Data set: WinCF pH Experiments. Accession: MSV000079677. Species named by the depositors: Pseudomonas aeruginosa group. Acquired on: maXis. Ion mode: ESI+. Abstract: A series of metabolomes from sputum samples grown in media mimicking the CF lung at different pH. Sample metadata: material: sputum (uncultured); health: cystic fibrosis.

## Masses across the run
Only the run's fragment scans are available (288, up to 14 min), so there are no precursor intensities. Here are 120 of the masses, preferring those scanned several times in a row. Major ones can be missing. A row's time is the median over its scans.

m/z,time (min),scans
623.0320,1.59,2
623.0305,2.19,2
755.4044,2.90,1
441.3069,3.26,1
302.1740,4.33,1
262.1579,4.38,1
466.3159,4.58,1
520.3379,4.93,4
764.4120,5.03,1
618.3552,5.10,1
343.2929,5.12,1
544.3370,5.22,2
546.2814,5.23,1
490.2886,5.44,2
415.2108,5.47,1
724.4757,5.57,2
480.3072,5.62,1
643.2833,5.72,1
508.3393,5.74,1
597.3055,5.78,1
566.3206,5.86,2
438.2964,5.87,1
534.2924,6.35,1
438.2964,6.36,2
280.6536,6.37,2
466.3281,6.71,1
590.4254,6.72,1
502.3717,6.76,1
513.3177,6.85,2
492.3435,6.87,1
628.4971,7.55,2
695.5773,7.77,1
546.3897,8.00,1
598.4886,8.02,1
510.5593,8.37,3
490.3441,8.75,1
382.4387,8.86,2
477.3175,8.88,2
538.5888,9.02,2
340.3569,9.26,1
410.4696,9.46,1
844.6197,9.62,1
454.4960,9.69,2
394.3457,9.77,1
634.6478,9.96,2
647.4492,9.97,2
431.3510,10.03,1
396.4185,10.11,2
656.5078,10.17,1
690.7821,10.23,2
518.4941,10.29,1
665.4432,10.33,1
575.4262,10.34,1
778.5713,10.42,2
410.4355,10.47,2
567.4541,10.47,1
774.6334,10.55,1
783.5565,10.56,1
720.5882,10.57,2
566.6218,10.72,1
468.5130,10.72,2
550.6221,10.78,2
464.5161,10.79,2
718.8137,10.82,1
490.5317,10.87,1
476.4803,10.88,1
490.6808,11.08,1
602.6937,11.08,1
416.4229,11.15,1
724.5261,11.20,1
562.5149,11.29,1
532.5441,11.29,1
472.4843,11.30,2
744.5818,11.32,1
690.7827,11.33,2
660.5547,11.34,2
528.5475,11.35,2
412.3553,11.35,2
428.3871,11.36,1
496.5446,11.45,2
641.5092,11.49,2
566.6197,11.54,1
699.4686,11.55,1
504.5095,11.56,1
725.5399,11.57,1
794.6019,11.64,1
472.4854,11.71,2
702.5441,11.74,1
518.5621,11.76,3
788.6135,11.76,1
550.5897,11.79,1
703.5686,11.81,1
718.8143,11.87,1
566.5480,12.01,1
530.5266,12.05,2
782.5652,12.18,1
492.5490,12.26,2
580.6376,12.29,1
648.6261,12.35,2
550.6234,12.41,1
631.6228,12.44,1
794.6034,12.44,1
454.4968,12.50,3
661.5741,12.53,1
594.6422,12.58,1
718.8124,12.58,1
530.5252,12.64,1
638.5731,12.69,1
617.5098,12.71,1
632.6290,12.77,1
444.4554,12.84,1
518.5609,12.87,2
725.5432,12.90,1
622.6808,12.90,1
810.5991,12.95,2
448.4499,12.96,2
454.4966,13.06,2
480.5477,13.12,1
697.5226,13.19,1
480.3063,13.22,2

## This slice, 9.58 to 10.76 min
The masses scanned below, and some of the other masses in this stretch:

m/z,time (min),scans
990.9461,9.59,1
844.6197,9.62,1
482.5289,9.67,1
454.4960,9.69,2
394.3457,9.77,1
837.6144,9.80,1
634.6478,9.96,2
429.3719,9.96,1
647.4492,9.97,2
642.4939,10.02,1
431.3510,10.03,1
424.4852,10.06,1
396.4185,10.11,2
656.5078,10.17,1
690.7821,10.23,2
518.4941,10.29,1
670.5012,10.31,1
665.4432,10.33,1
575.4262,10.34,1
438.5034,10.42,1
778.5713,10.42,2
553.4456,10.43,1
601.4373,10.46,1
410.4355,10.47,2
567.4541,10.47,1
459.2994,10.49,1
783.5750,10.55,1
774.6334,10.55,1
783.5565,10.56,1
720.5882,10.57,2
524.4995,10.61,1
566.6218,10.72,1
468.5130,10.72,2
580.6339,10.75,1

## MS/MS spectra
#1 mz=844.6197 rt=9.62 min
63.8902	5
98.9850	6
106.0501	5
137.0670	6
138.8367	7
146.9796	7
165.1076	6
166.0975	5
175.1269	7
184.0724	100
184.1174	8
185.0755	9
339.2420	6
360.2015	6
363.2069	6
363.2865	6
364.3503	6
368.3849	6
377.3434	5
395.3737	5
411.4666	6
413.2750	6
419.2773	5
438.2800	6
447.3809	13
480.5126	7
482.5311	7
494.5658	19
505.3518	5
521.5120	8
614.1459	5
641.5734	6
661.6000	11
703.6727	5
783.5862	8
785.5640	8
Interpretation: Tentative composition C48H88NNaO7P+. This ion alone may not settle the call.
Fragment ions: 106.0501 C3H8NO3+; 377.3434 C25H45O2+; 480.5126 C32H66NO+; 482.5311 C32H68NO+; 494.5658 C34H72N+

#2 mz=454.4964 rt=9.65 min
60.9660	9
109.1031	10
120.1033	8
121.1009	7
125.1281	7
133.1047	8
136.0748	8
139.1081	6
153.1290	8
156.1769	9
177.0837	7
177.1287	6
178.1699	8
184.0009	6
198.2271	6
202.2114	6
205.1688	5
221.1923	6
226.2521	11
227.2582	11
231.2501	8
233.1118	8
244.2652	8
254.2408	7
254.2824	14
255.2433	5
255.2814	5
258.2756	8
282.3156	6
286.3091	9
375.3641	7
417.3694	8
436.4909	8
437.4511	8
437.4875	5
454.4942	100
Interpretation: Tentative composition C30H64NO+. This scan alone may not settle the call.

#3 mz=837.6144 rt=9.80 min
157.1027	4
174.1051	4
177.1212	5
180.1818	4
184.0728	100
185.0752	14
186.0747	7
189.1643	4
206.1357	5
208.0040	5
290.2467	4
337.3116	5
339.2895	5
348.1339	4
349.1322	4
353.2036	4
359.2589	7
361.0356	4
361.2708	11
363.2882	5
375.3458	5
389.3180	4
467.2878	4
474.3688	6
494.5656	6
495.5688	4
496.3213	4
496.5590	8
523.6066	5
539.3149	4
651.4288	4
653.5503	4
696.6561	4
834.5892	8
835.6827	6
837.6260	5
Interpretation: C47H86N2O8P+; most likely C47H82NO8P as [M+NH4]+. No structure assigned.
Fragment ions: 290.2467 C19H32NO+; 337.3116 C22H41O2+; 339.2895 C21H39O3+; 361.2708 C18H37N2O5+; 363.2882 C23H39O3+; 375.3458 C22H47O4+; 467.2878 C21H44N2O7P+; 474.3688 C26H53NO4P+; 494.5656 C34H72N+; 496.3213 C27H47NO5P+; 539.3149 C29H48O7P+

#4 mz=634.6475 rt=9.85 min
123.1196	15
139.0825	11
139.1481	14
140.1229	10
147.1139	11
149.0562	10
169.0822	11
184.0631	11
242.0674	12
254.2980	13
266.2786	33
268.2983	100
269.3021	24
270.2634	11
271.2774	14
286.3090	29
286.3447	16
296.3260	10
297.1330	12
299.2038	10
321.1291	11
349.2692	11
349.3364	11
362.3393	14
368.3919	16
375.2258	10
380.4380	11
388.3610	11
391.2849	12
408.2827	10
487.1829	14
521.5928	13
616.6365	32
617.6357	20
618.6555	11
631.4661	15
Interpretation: Ion formula C42H84NO2+; adduct and structure open.

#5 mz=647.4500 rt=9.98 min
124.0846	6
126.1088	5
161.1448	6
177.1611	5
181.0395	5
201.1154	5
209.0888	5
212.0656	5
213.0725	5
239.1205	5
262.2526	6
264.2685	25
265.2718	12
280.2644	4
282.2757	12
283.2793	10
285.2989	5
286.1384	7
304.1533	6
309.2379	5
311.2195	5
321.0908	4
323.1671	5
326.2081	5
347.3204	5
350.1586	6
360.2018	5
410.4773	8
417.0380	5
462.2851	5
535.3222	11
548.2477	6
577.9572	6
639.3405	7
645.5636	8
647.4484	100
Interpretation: Tentative composition C36H64NaO8+. This ion alone may not settle the call.

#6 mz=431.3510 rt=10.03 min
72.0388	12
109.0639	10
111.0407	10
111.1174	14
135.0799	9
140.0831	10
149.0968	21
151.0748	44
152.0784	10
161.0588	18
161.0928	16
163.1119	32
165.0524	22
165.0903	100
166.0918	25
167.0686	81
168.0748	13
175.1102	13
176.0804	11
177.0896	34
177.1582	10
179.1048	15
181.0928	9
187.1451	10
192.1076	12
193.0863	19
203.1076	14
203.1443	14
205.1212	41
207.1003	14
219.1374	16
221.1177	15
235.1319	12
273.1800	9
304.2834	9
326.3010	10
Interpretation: Tentative composition C28H47O3+. This scan alone may not settle the call.
Fragment ions: 109.0639 C7H9O+; 111.1174 C8H15+; 135.0799 C9H11O+; 149.0968 C10H13O+; 151.0748 C9H11O2+; 161.0588 C10H9O2+; 163.1119 C11H15O+; 165.0903 C10H13O2+; 177.0896 C11H13O2+; 193.0863 C11H13O3+; 203.1076 C13H15O2+; 205.1212 C13H17O2+; 207.1003 C12H15O3+; 219.1374 C14H19O2+; 221.1177 C13H17O3+; 235.1319 C14H19O3+

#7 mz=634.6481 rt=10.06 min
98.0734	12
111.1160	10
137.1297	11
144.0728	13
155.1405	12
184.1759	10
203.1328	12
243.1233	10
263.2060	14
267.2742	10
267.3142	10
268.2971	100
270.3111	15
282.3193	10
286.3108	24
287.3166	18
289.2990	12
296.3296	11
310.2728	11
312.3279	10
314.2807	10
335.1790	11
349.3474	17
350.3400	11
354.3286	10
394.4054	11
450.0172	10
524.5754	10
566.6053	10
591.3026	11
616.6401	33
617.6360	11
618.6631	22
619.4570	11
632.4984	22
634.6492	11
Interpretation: Ion formula C42H84NO2+; adduct and structure open. Some main peaks are unassigned, so the spectrum may be mixed.

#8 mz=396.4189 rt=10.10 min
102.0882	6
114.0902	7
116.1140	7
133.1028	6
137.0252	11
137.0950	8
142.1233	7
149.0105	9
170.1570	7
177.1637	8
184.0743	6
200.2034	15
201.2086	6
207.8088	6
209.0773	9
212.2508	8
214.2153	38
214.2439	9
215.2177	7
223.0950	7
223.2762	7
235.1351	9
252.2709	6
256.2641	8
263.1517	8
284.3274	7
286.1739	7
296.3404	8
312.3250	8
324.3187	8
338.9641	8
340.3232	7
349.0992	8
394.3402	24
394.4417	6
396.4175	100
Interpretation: Tentative composition C26H54NO+. This scan alone may not settle the call.

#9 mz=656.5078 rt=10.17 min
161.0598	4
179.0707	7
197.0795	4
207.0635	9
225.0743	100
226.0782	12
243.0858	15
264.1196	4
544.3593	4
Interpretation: C37H70NO8+; most likely C37H66O8 as [M+NH4]+. No structure assigned.
Fragment ions: 161.0598 C10H9O2+; 179.0707 C10H11O3+; 197.0795 C10H13O4+; 225.0743 C11H13O5+; 243.0858 C11H15O6+

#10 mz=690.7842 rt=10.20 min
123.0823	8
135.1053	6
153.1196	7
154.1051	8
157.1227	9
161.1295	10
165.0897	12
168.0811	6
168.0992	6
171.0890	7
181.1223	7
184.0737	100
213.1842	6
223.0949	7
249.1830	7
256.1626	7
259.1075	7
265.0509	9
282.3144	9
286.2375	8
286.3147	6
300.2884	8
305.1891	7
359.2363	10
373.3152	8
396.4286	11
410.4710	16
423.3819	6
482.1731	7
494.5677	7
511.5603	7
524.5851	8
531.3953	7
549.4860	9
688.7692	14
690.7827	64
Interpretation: By mass alone: 157.1227 C9H17O2+.

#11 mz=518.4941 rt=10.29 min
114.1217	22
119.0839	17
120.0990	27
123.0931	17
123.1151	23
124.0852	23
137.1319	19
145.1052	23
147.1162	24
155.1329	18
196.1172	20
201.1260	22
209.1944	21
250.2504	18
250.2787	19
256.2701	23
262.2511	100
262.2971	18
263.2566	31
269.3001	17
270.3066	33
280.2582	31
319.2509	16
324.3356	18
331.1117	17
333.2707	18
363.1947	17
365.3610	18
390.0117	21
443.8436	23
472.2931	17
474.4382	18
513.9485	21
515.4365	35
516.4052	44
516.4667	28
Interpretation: Tentative composition C34H64NO2+. Some main peaks are unassigned, so the spectrum may be mixed.

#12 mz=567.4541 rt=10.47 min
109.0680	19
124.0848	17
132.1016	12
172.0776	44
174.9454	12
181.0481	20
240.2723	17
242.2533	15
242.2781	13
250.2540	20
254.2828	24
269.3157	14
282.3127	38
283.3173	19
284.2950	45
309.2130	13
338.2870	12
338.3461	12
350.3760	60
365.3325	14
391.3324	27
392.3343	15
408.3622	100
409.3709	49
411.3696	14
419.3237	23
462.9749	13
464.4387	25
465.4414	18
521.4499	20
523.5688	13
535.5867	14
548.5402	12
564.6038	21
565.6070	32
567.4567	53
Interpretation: Mass differences fit CH2O2 to 521.4499. Ranked ion formulas (unconfirmed): C36H59N2O3+, score 0.35.

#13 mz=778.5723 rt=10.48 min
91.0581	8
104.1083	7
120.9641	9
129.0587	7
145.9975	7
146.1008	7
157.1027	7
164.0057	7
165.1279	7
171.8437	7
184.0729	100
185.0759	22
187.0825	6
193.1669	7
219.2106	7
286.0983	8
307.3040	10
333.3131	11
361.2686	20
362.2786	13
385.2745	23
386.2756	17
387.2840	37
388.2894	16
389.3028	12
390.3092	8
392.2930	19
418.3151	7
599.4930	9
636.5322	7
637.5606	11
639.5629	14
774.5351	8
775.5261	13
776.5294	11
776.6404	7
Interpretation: Tentative composition C45H81NO7P+. This scan alone may not settle the call.
Fragment ions: 165.1279 C11H17O+; 219.2106 C16H27+; 333.3131 C23H41O+; 385.2745 C25H37O3+; 389.3028 C25H41O3+

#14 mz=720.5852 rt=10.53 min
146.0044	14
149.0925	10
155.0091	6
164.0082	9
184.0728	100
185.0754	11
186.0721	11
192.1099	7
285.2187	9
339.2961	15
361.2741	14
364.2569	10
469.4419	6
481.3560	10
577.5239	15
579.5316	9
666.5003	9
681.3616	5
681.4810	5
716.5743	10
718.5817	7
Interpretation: A weak lead: PC O-32:0, C40H82NO7P, [M+H]+. This scan alone may not settle the call.
Fragment ions: 361.2741 C23H37O3+; 579.5316 C37H71O4+

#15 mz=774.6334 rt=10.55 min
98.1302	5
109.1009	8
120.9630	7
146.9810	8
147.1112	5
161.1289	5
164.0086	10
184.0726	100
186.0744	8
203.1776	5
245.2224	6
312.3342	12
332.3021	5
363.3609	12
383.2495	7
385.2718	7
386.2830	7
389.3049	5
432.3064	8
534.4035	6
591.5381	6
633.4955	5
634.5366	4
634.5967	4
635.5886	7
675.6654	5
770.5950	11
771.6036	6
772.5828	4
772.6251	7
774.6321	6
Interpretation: A weak lead: PC O-36:1, C44H88NO7P, [M+H]+.
Fragment ions: 109.1009 C8H13+; 363.3609 C25H47O+; 389.3049 C25H41O3+

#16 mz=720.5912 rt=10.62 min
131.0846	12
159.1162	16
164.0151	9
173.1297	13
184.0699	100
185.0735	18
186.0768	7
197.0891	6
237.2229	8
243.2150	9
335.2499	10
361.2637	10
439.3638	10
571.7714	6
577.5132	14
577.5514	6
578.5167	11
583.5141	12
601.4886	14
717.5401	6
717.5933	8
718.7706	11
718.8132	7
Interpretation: Tentative composition C40H83NO7P+.

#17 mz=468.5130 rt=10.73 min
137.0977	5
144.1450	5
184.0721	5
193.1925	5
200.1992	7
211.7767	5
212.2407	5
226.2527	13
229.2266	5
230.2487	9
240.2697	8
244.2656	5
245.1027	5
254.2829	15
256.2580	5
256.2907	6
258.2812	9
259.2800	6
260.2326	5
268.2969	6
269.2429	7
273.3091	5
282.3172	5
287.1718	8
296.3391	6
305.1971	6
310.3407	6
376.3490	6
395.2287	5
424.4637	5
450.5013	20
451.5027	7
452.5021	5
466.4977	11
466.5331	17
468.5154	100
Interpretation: Tentative composition C31H66NO+.

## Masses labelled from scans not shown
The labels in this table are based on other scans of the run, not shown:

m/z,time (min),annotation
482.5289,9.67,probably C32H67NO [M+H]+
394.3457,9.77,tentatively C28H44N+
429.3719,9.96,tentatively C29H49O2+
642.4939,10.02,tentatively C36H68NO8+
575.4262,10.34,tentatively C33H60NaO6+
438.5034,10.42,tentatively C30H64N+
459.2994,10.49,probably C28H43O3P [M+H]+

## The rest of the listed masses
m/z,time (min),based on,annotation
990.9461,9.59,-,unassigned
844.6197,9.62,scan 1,tentatively C48H88NNaO7P+
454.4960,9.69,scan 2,tentatively C30H64NO+
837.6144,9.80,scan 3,probably C47H82NO8P [M+NH4]+
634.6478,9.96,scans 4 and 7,probably C42H84NO2+
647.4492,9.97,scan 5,tentatively C36H64NaO8+
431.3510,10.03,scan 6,tentatively C28H47O3+
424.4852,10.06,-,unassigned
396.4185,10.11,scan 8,tentatively C26H54NO+
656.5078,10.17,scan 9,probably C37H66O8 [M+NH4]+
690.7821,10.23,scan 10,unassigned
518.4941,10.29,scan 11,tentatively C34H64NO2+ (the spectrum may be mixed)
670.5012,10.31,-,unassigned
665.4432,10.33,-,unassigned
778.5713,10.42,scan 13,tentatively C45H81NO7P+
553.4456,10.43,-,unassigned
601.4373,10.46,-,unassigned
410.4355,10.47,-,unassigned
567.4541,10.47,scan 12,unassigned
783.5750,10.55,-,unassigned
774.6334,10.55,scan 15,"tentatively PC O-36:1, C44H88NO7P [M+H]+"
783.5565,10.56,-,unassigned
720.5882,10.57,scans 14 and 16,"tentatively PC O-32:0, C40H82NO7P [M+H]+"
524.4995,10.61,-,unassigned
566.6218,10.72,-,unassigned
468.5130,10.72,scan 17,tentatively C31H66NO+
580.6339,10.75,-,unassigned